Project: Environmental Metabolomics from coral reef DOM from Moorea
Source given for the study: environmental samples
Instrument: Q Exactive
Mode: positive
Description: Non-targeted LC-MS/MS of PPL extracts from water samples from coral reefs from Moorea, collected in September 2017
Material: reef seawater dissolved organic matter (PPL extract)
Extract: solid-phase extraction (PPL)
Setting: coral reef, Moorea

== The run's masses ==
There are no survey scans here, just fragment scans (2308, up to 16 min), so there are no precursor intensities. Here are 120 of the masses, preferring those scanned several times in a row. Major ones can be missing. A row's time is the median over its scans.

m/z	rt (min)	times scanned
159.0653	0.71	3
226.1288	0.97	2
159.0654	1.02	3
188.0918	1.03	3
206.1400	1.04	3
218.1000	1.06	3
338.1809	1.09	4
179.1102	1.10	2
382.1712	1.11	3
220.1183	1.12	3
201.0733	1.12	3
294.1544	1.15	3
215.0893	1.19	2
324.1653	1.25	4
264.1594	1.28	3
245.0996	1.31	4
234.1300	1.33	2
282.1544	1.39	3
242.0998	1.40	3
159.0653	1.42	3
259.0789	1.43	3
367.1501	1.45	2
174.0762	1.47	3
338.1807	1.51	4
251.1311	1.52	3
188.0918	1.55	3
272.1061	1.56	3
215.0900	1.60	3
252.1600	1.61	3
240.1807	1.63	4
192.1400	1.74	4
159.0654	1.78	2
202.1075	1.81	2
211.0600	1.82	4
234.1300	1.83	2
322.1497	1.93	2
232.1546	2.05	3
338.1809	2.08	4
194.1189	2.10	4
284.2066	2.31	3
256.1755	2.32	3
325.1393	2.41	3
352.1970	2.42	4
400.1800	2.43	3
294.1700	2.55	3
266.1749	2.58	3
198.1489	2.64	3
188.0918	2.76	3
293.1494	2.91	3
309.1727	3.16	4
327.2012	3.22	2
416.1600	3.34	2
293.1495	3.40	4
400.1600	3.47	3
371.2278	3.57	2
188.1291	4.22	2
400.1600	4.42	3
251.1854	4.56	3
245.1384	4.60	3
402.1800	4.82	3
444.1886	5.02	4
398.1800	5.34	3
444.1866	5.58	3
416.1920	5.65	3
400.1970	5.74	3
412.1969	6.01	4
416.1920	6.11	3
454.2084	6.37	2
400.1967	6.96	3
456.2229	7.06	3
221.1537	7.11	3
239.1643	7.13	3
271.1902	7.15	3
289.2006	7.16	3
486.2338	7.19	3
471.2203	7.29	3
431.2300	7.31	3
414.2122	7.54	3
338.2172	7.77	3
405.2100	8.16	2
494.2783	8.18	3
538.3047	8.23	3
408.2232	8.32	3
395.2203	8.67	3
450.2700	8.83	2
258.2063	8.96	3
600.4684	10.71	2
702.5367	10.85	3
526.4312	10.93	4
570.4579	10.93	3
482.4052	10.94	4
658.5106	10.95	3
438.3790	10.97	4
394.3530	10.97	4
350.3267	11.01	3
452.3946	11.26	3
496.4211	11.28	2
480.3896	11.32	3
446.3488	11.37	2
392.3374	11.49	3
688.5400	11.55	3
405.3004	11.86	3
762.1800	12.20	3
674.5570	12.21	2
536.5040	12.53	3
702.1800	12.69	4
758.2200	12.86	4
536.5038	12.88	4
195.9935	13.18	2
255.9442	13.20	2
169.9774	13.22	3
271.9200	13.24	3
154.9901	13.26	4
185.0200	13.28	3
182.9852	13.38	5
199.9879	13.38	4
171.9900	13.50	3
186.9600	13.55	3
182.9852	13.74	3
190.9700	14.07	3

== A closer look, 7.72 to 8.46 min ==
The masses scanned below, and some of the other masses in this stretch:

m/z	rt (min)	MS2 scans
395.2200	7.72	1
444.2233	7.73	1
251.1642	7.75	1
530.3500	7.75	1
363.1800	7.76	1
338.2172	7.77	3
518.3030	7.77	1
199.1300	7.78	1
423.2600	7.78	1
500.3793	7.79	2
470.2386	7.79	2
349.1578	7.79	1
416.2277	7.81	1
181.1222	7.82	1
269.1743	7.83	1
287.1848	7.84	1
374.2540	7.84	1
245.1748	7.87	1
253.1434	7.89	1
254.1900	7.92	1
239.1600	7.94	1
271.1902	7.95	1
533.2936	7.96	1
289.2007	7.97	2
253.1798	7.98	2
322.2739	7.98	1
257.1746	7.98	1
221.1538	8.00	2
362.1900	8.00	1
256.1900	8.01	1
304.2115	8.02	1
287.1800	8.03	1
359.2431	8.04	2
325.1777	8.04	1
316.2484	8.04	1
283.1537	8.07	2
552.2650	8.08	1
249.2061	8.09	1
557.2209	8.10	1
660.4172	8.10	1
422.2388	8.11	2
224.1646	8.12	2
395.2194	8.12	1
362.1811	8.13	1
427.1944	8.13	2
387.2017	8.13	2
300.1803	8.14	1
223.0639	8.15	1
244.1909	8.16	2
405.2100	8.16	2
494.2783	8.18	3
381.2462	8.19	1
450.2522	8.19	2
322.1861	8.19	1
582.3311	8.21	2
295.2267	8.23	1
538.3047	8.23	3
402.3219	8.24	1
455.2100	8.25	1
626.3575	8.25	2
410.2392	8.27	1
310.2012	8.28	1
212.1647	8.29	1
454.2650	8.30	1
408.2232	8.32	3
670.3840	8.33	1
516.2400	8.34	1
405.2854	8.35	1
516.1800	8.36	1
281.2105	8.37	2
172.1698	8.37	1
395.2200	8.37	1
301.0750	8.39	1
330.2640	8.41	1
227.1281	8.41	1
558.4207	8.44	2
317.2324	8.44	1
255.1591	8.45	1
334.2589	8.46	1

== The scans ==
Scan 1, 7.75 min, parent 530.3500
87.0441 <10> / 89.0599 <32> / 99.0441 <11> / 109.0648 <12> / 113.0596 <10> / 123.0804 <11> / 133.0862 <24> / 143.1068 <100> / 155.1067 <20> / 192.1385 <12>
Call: Fragments with one fitting formula: 155.1067 C9H15O2+, 143.1068 C8H15O2+, 133.0862 C6H13O3+, 123.0804 C8H11O+, 113.0596 C6H9O2+, 109.0648 C7H9O+, 99.0441 C5H7O2+, 89.0599 C4H9O2+, 87.0441 C4H7O2+. Possible markers: 133.0862 (polyethylene glycol unit), 89.0599 (polyethylene glycol unit). Candidate ion formulas, none certain: C28H52NO6S+ 0.19. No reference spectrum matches.

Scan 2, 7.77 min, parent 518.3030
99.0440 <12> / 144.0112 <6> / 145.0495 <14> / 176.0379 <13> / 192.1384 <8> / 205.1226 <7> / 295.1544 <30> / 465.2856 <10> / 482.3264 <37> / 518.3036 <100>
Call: Precursor loses HCl to 482.3264. Fragments with one fitting formula: 99.0440 C5H7O2+. No formula scored well. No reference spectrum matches.

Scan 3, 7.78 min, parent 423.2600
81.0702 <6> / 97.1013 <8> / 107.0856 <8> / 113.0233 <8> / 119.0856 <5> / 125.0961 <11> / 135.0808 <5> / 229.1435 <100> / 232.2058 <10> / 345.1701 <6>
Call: Fragments with one fitting formula: 135.0808 C9H11O+, 125.0961 C8H13O+, 119.0856 C9H11+, 113.0233 C5H5O3+, 107.0856 C8H11+, 97.1013 C7H13+, 81.0702 C6H9+. Candidate ion formulas, none certain: C21H35N4O5+ 0.33. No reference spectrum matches.

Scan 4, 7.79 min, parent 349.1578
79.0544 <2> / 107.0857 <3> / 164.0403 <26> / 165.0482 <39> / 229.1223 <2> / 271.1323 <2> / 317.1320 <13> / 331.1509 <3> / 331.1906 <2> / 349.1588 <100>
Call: Precursor loses CH4O to 317.1320. Candidate ion formulas, none certain: C18H25N2O3S+ 0.80. The first would be C18H24N2O3S as [M+H]+. Assuming C18H25N2O3S+: fragments: 317.1320 C17H21N2O2S+, 271.1323 C17H19O3+, 229.1223 C15H17O2+, 165.0482 C8H9N2S+, 107.0857 C8H11+, 79.0544 C6H7+. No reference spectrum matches.

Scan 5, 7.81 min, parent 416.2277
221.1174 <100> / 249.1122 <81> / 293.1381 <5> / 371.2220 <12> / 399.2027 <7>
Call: Best ion formula, uncertain: C20H34NO8+. This ion alone may not settle the call.
Assigned peaks: 221.1174: C13H17O3+ (C7H17NO5 lost); 399.2027: C20H31O8+ (NH3 lost)

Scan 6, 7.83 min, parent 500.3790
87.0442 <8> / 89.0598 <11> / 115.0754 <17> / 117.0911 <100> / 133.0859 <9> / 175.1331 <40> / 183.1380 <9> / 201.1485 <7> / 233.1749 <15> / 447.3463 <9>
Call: Likely PPG (8), CC(O)COC(C)COC(C)COC(C)COC(C)COC(C)COC(C)COC(C)CO (C24H50O9, [M+NH4]+). Likely class: Organooxygen compounds.
Structure candidates for C24H50O9 [M+NH4]+, most likely first: PPG (8), CC(O)COC(C)COC(C)COC(C)COC(C)COC(C)COC(C)COC(C)CO, p=0.73; OCCCOCCCOCCCOCCCOCCCOCCCOCCCOCCCO, p=0.05; CC(O)COC(C)COC(C)COC(C)COCC(C)OCC(C)OCC(C)OCC(C)O, p=0.04; other, p=0.18
Assigned peaks: 87.0442: C4H7O2+; 89.0598: C4H9O2+ from *COC(C)CO; 115.0754: C6H11O2+; 117.0911: C6H13O2+; 133.0859: C6H13O3+; 175.1331: C9H19O3+; 183.1380: C11H19O2+; 201.1485: C11H21O3+; 233.1749: C12H25O4+

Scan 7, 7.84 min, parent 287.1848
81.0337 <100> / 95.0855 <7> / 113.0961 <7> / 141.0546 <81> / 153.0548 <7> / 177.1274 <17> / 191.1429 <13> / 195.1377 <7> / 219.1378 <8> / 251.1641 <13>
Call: Best ion formula, uncertain: C15H27O5+. This ion alone may not settle the call.
Assigned peaks: 81.0337: C5H5O+; 95.0855: C7H11+ (C8H16O5 lost); 113.0961: C7H13O+ (C8H14O4 lost); 141.0546: C7H9O3+ (C8H18O2 lost); 153.0548: C8H9O3+; 177.1274: C12H17O+; 191.1429: C13H19O+; 195.1377: C12H19O2+ (C3H8O3 lost); 219.1378: C14H19O2+; 251.1641: C15H23O3+ (2 H2O lost)

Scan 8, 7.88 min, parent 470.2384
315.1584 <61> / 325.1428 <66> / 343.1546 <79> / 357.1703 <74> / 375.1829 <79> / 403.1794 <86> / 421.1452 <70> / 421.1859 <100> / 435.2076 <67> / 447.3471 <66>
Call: Likely formula C23H32O9 ([M+NH4]+, ion C23H36NO9+).
Assigned peaks: 325.1428: C20H21O4+; 343.1546: C20H23O5+; 357.1703: C21H25O5+; 421.1859: C22H29O8+

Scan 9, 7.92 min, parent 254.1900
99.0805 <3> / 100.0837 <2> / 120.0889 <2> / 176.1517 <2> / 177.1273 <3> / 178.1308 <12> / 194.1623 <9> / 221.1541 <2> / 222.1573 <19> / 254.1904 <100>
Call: No formula scored well. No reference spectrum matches.

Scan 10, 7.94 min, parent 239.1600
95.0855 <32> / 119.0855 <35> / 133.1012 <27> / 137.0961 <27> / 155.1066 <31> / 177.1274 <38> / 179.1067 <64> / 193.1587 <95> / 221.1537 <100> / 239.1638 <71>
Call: No formula scored well. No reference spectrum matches.

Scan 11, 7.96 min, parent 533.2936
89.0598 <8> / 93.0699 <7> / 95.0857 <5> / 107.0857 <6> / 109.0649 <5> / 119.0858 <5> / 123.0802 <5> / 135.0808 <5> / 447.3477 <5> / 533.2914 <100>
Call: Best ion formula, uncertain: C24H46NaO11+. The call may need more than this one scan.
Structure candidates for C24H46O11 [M+Na]+, most likely first: CCCCCCCC(=O)OCCOCCOCCOCCOCCOCCOCCOCC(=O)O, p=0.16; CCCCC(CC)C(=O)OCCOCCOCCOCCOCCOCCOCCOCC(=O)O, p=0.09; other, p=0.75
Assigned peaks: 89.0598: C4H9O2+; 93.0699: C7H9+; 95.0857: C7H11+; 107.0857: C8H11+; 109.0649: C7H9O+; 119.0858: C9H11+; 123.0802: C8H11O+; 135.0808: C9H11O+; 533.2914: precursor

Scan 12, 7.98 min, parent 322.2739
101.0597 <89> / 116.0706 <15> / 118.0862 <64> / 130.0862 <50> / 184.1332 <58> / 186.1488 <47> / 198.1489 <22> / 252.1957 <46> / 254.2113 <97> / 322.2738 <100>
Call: Composition C20H36NO2+; not identified further.
Assigned peaks: 101.0597: C5H9O2+; 116.0706: C5H10NO2+; 118.0862: C5H12NO2+; 130.0862: C6H12NO2+ (C14H24 lost); 184.1332: C10H18NO2+ (C10H18 lost); 186.1488: C10H20NO2+ (C10H16 lost); 198.1489: C11H20NO2+ (C9H16 lost); 252.1957: C15H26NO2+ (C5H10 lost); 254.2113: C15H28NO2+ (C5H8 lost); 322.2738: precursor

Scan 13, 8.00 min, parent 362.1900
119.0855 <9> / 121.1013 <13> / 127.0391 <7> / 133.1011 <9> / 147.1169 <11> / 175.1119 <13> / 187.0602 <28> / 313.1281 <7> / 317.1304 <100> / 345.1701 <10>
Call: Best ion formula, uncertain: C19H28N3O2S+.

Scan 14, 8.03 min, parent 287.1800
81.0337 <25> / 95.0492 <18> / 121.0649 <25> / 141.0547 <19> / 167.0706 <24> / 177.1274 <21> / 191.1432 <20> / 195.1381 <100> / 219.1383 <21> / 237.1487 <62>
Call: Fragments with one fitting formula: 95.0492 C6H7O+, 81.0337 C5H5O+. No formula scored well. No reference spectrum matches.

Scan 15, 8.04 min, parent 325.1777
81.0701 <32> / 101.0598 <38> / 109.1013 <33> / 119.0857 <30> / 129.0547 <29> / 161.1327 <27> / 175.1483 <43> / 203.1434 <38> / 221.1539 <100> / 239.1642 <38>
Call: Fragments with one fitting formula: 161.1327 C12H17+, 129.0547 C6H9O3+, 119.0857 C9H11+, 109.1013 C8H13+, 101.0598 C5H9O2+, 81.0701 C6H9+. Candidate ion formulas, none certain: C14H30O6P+ 0.44; C19H26NaO3+ 0.15. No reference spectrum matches.

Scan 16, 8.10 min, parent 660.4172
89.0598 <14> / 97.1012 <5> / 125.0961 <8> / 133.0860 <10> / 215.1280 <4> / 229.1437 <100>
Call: Likely formula C30H58O14 ([M+NH4]+, ion C30H62NO14+). Likely class: Fatty Acyls.
Structure candidates for C30H58O14 [M+NH4]+, most likely first: COC(=O)CCCCCCCC(=O)OCCOCCOCCOCCOCCOCCOCCOCCOCCOCCO (in silico), p=0.07; O=C(O)CCCCCCCCC(=O)OCCOCCOCCOCCOCCOCCOCCOCCOCCOCCO (in silico), p=0.06; other, p=0.87
Assigned peaks: 89.0598: C4H9O2+; 97.1012: C7H13+; 125.0961: C8H13O+; 133.0860: C6H13O3+; 229.1437: C12H21O4+

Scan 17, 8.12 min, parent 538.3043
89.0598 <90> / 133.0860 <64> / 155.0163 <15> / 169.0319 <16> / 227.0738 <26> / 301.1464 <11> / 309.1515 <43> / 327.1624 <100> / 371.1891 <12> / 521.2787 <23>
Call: Precursor loses NH3 to 521.2787. Fragments with one fitting formula: 133.0860 C6H13O3+, 89.0598 C4H9O2+. Possible markers: 133.0860 (polyethylene glycol unit), 89.0598 (polyethylene glycol unit). No formula scored well. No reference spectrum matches.

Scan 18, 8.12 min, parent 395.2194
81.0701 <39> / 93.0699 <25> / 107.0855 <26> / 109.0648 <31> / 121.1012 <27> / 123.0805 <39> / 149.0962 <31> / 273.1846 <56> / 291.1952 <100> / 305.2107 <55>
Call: Best ion formula, uncertain: C19H36ClO6+. This ion alone may not settle the call.
Assigned peaks: 81.0701: C6H9+; 93.0699: C7H9+; 107.0855: C8H11+; 109.0648: C7H9O+; 121.1012: C9H13+; 123.0805: C8H11O+; 149.0962: C10H13O+; 273.1846: C18H25O2+; 291.1952: C18H27O3+; 305.2107: C19H29O3+

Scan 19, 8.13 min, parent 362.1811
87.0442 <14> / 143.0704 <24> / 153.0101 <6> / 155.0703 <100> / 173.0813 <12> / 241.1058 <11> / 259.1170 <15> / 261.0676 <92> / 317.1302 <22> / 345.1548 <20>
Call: Likely formula C16H24O8 ([M+NH4]+, ion C16H28NO8+). This scan alone may not settle the call.
Structure candidates for C16H24O8 [M+NH4]+, most likely first: CC1CC(=O)OC(C)CC(=O)OC(C)CC(=O)OC(C)CC(=O)O1, p=0.24; other, p=0.76
Assigned peaks: 87.0442: C4H7O2+; 143.0704: C7H11O3+; 155.0703: C8H11O3+; 173.0813: C8H13O4+ (C8H15NO4 lost); 259.1170: C12H19O6+ (C4H9NO2 lost); 345.1548: C16H25O8+ (NH3 lost)

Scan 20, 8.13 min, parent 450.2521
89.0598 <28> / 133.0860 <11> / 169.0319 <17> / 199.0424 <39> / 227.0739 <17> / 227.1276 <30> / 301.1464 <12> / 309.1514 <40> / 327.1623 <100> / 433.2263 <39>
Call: Precursor loses NH3 to 433.2263. Fragments with one fitting formula: 133.0860 C6H13O3+, 89.0598 C4H9O2+. Possible markers: 89.0598 (polyethylene glycol unit). No formula scored well. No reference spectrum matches.

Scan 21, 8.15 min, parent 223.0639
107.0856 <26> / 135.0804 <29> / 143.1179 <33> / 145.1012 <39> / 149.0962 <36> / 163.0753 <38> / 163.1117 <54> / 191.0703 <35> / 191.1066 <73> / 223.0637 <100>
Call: Fragments with one fitting formula: 135.0804 C9H11O+, 107.0856 C8H11+. No formula scored well. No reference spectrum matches.

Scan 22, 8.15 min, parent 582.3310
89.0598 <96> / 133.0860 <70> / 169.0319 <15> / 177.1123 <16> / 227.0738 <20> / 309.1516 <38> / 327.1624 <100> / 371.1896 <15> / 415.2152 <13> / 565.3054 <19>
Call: Best ion formula, uncertain: C27H52NO10S+.
Assigned peaks: 89.0598: C4H9O2+; 133.0860: C6H13O3+; 169.0319: C8H9O2S+; 177.1123: C8H17O4+; 227.0738: C11H15O3S+; 309.1516: C17H25O3S+; 565.3054: C27H49O10S+ (NH3 lost)

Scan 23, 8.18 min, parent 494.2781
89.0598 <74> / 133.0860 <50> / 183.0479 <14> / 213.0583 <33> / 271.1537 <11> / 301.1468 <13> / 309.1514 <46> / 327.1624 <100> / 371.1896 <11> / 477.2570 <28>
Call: Best ion formula, uncertain: C23H44NO8S+.
Assigned peaks: 89.0598: C4H9O2+; 133.0860: C6H13O3+; 183.0479: C9H11O2S+; 213.0583: C10H13O3S+; 271.1537: C14H23O5+; 301.1468: C15H25O4S+ (C8H19NO4 lost)

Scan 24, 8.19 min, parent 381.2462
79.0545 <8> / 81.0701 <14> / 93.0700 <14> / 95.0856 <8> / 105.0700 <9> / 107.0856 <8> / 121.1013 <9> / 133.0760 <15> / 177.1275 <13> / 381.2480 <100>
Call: Fragments with one fitting formula: 133.0760 C8H9N2+, 121.1013 C9H13+, 107.0856 C8H11+, 105.0700 C8H9+, 95.0856 C7H11+, 93.0700 C7H9+, 81.0701 C6H9+, 79.0545 C6H7+. No formula scored well. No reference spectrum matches.

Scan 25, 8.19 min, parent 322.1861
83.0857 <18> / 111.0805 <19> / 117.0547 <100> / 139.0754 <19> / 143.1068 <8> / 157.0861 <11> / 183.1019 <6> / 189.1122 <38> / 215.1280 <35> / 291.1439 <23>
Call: Best ion formula, uncertain: C14H28NO7+.
Assigned peaks: 83.0857: C6H11+; 111.0805: C7H11O+; 117.0547: C5H9O3+; 139.0754: C8H11O2+; 143.1068: C8H15O2+ (C6H13NO5 lost); 157.0861: C8H13O3+ (C6H15NO4 lost); 189.1122: C9H17O4+ (C5H11NO3 lost); 215.1280: C11H19O4+ (C3H9NO3 lost); 291.1439: C13H23O7+ (CH5N lost)

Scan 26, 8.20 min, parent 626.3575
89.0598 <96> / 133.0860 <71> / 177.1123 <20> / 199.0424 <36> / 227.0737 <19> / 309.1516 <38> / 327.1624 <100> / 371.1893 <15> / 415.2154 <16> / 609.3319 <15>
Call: Best ion formula, uncertain: C29H56NO11S+. The call may need more than this one scan.
Structure candidates for C29H52O11S [M+NH4]+, most likely first: CCCCCCCCCc1ccc(OCCOCCOCCOCCOCCOCCOCCOS(=O)(=O)O)cc1, p=0.20; CCCCCCC(C)(C)c1ccc(OCCOCCOCCOCCOCCOCCOCCOS(=O)(=O)O)cc1 (in silico), p=0.03; other, p=0.77
Assigned peaks: 89.0598: C4H9O2+; 133.0860: C6H13O3+; 177.1123: C8H17O4+; 199.0424: C9H11O3S+; 227.0737: C11H15O3S+; 309.1516: C17H25O3S+; 327.1624: C17H27O4S+; 609.3319: C29H53O11S+ (NH3 lost)

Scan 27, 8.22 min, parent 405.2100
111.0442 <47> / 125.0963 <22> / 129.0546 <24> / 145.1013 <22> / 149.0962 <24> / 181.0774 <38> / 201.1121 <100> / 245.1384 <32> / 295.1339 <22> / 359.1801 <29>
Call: Likely formula C19H32O9 ([M+H]+, ion C19H33O9+). This scan alone may not settle the call.
Assigned peaks: 111.0442: C6H7O2+; 125.0963: C8H13O+; 129.0546: C6H9O3+; 145.1013: C11H13+; 149.0962: C10H13O+; 201.1121: C10H17O4+; 245.1384: C12H21O5+ (C7H12O4 lost)

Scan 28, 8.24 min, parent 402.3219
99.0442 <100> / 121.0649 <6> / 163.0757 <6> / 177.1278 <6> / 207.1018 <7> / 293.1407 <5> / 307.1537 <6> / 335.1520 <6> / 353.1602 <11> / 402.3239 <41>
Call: Composition C22H44NO5+; not identified further.
Assigned peaks: 99.0442: C5H7O2+; 121.0649: C8H9O+; 163.0757: C10H11O2+; 177.1278: C12H17O+; 207.1018: C12H15O3+; 402.3239: precursor

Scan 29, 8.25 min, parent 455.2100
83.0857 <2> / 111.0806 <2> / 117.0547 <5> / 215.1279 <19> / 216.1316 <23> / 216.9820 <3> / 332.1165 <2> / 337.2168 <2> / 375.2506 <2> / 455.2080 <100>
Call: Fragments with one fitting formula: 117.0547 C5H9O3+, 111.0806 C7H11O+, 83.0857 C6H11+. No formula scored well. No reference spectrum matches.

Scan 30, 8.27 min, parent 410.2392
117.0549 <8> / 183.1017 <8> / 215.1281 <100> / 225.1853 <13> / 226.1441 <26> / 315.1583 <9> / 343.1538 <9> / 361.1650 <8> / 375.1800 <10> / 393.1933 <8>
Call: Fragments with one fitting formula: 117.0549 C5H9O3+. Candidate ion formulas, none certain: C18H36NO9+ 0.13. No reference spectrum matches.

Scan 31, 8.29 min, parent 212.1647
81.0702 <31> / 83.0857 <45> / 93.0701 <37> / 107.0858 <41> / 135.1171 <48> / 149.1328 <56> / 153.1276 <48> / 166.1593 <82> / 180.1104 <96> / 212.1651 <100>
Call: Composition C12H22NO2+; not identified further.
Structure candidates, most likely first: azacyclotridecane-2,13-dione, O=C1CCCCCCCCCCC(=O)N1 as [M+H]+, p=0.16; 12-amino-12-oxododecanoic acid, NC(=O)CCCCCCCCCCC(=O)O as [M+H-H2O]+ (in silico), p=0.09; other, p=0.75
Assigned peaks: 81.0702: C6H9+ (C6H13NO2 lost); 83.0857: C6H11+ (C6H11NO2 lost); 93.0701: C7H9+ (C5H13NO2 lost); 107.0858: C8H11+ (C4H11NO2 lost); 135.1171: C10H15+ (C2H7NO2 lost); 149.1328: C11H17+ (CH5NO2 lost); 153.1276: C10H17O+ (C2H5NO lost); 166.1593: C11H20N+ (CH2O2 lost); 212.1651: precursor

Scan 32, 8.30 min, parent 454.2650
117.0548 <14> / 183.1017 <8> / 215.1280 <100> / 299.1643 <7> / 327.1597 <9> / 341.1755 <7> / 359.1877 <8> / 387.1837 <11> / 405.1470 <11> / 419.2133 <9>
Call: Fragments with one fitting formula: 117.0548 C5H9O3+. No formula scored well. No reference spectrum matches.

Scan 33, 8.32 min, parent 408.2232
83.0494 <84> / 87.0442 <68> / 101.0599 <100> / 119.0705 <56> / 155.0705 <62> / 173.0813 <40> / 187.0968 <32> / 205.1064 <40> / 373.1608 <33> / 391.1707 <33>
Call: Likely formula C18H30O9 ([M+NH4]+, ion C18H34NO9+). Likely class: Carboxylic acids and derivatives.
Assigned peaks: 83.0494: C5H7O+; 87.0442: C4H7O2+; 101.0599: C5H9O2+; 119.0705: C5H11O3+; 155.0705: C8H11O3+; 173.0813: C8H13O4+; 187.0968: C9H15O4+; 205.1064: C9H17O5+

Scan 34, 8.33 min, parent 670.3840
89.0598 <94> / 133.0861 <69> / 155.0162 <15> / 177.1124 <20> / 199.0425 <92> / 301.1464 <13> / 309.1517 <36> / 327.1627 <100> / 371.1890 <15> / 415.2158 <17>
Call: Best ion formula, uncertain: C31H60NO12S+.
Assigned peaks: 89.0598: C4H9O2+; 133.0861: C6H13O3+; 155.0162: C7H7O2S+; 177.1124: C8H17O4+; 199.0425: C9H11O3S+; 301.1464: C15H25O4S+; 309.1517: C17H25O3S+; 327.1627: C17H27O4S+

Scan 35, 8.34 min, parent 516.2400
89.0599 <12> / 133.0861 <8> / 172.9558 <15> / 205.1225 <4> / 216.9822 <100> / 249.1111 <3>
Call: Fragments with one fitting formula: 133.0861 C6H13O3+, 89.0599 C4H9O2+. No formula scored well. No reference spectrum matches.

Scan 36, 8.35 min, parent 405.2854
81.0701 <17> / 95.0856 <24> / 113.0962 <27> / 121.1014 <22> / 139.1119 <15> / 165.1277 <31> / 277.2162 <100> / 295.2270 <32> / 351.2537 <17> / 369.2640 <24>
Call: A weak lead: MG 18:1;O3, C21H40O7, [M+H]+.
Assigned peaks: 81.0701: C6H9+; 95.0856: C7H11+; 113.0962: C7H13O+; 121.1014: C9H13+; 139.1119: C9H15O+; 165.1277: C11H17O+; 277.2162: C18H29O2+; 295.2270: C18H31O3+; 351.2537: C21H35O4+ (3 H2O lost); 369.2640: C21H37O5+ (2 H2O lost)

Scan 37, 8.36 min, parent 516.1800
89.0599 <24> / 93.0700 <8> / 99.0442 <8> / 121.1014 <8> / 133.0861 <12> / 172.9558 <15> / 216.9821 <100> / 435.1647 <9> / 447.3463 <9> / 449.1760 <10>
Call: Fragments with one fitting formula: 133.0861 C6H13O3+, 121.1014 C9H13+, 99.0442 C5H7O2+, 93.0700 C7H9+, 89.0599 C4H9O2+. Possible markers: 89.0599 (polyethylene glycol unit). No formula scored well. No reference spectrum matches.

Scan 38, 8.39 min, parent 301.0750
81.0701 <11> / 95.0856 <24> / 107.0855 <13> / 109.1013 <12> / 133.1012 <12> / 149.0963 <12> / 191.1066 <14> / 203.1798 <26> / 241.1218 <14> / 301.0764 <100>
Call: Best ion formula, uncertain: C18H15NaOP+. This ion alone may not settle the call.

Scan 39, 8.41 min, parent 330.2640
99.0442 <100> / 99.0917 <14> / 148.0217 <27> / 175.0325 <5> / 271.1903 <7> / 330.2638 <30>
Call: Composition C18H36NO4+; not identified further.
Assigned peaks: 99.0442: C5H7O2+; 271.1903: C15H27O4+ (C3H9N lost); 330.2638: precursor

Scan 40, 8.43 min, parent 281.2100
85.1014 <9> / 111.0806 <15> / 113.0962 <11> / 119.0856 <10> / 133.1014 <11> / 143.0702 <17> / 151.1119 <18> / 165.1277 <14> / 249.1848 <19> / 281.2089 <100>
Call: Precursor loses CH4O to 249.1848. Fragments with one fitting formula: 165.1277 C11H17O+, 151.1119 C10H15O+, 143.0702 C7H11O3+, 133.1014 C10H13+, 119.0856 C9H11+, 113.0962 C7H13O+, 111.0806 C7H11O+, 85.1014 C6H13+. Candidate ion formulas, none certain: C17H29O3+ 0.34. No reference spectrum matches. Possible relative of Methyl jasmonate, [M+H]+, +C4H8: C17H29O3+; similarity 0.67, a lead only.

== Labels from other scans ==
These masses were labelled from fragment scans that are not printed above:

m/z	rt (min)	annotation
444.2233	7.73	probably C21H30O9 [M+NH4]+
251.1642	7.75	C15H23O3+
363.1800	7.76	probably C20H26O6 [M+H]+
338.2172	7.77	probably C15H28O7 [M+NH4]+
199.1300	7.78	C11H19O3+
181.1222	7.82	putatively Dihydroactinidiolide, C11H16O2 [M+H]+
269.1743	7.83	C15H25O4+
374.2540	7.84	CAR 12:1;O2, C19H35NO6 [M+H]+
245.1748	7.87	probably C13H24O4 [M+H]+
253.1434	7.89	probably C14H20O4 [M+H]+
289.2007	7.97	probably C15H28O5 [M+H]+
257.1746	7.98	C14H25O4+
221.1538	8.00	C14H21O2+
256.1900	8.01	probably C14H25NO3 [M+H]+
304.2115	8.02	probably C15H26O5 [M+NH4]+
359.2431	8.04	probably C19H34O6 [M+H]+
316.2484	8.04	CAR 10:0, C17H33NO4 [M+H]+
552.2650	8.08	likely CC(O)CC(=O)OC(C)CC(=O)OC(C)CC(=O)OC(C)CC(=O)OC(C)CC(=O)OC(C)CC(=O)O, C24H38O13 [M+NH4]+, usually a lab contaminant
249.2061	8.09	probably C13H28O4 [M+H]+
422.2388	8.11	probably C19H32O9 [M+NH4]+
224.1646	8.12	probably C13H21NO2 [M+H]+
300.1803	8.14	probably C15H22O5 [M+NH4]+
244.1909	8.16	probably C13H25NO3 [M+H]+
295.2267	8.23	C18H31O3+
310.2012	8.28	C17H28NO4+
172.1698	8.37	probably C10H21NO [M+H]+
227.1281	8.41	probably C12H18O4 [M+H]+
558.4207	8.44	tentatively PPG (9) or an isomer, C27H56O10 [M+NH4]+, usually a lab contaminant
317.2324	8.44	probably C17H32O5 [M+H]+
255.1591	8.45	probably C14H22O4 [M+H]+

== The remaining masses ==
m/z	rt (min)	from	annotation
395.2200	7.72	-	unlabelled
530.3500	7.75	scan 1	unlabelled
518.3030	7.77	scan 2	unlabelled
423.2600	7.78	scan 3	unlabelled
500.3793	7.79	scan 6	likely PPG (8), C24H50O9 [M+NH4]+, usually a lab contaminant
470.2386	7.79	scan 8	probably C23H32O9 [M+NH4]+
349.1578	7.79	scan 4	unlabelled
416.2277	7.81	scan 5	tentatively C20H34NO8+
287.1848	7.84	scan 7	tentatively C15H27O5+
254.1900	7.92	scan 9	unlabelled
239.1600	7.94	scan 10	unlabelled
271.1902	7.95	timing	probably [M+H-H2O]+ of the molecule that gives 289.2007 (C15H28O5)
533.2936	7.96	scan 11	tentatively C24H46NaO11+
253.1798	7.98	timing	probably [M+H-2H2O]+ of the molecule that gives 289.2007 (C15H28O5)
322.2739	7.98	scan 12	C20H36NO2+
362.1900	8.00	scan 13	tentatively C19H28N3O2S+
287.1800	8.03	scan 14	unlabelled
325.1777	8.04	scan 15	unlabelled
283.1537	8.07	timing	probably [M+H]+ of the molecule that gives 300.1803 (C15H22O5)
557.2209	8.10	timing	probably [M+Na]+ of the molecule that gives 552.2650 (C24H38O13), usually a lab contaminant
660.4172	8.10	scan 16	probably C30H58O14 [M+NH4]+
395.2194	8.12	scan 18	tentatively C19H36ClO6+
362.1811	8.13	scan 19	probably C16H24O8 [M+NH4]+
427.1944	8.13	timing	probably [M+Na]+ of the molecule that gives 422.2388 (C19H32O9)
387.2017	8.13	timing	probably [M+H-H2O]+ of the molecule that gives 422.2388 (C19H32O9)
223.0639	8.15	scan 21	unlabelled
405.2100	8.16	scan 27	probably C19H32O9 [M+H]+
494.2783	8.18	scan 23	tentatively C23H44NO8S+, in a PEG-type series, so probably a contaminant
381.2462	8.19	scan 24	unlabelled
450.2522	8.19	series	likely a PEG-type polymer or detergent, in a series 44.026 Da apart in neutral mass
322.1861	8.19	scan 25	tentatively C14H28NO7+
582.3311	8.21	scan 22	tentatively C27H52NO10S+, in a PEG-type series, so probably a contaminant
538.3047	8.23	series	likely a PEG-type polymer or detergent, in a series 44.026 Da apart in neutral mass
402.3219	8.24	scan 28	C22H44NO5+
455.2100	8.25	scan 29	unlabelled
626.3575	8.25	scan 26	tentatively C29H56NO11S+, in a PEG-type series, so probably a contaminant
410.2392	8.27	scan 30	unlabelled
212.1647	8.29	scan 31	C12H22NO2+
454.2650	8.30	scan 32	unlabelled
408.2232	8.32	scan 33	probably C18H30O9 [M+NH4]+
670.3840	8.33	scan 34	tentatively C31H60NO12S+, in a PEG-type series, so probably a contaminant
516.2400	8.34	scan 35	unlabelled
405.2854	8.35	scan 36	tentatively MG 18:1;O3, C21H40O7 [M+H]+
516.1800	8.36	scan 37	unlabelled
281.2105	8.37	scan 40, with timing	probably [M+H-2H2O]+ of the molecule that gives 317.2324 (C17H32O5)
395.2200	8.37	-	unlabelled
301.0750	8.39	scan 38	tentatively C18H15NaOP+
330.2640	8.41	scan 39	C18H36NO4+
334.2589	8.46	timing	probably [M+NH4]+ of the molecule that gives 317.2324 (C17H32O5)

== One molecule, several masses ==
- At 7.97 min, 3 masses probably come from one molecule, C15H28O5: 289.2007 [M+H]+, 271.1902 [M+H-H2O]+ and 253.1798 [M+H-2H2O]+.
- At 8.08 min, 2 masses probably come from one molecule, likely CC(O)CC(=O)OC(C)CC(=O)OC(C)CC(=O)OC(C)CC(=O)OC(C)CC(=O)OC(C)CC(=O)O (C24H38O13), usually a lab contaminant: 552.2650 [M+NH4]+ and 557.2209 [M+Na]+.
- At 8.11 min, 3 masses probably come from one molecule, C19H32O9: 422.2388 [M+NH4]+, 427.1944 [M+Na]+ and 387.2017 [M+H-H2O]+.
- At 8.14 min, 2 masses probably come from one molecule, C15H22O5: 300.1803 [M+NH4]+ and 283.1537 [M+H]+.
- At 8.44 min, 3 masses probably come from one molecule, C17H32O5: 317.2324 [M+H]+, 334.2589 [M+NH4]+ and 281.2105 [M+H-2H2O]+.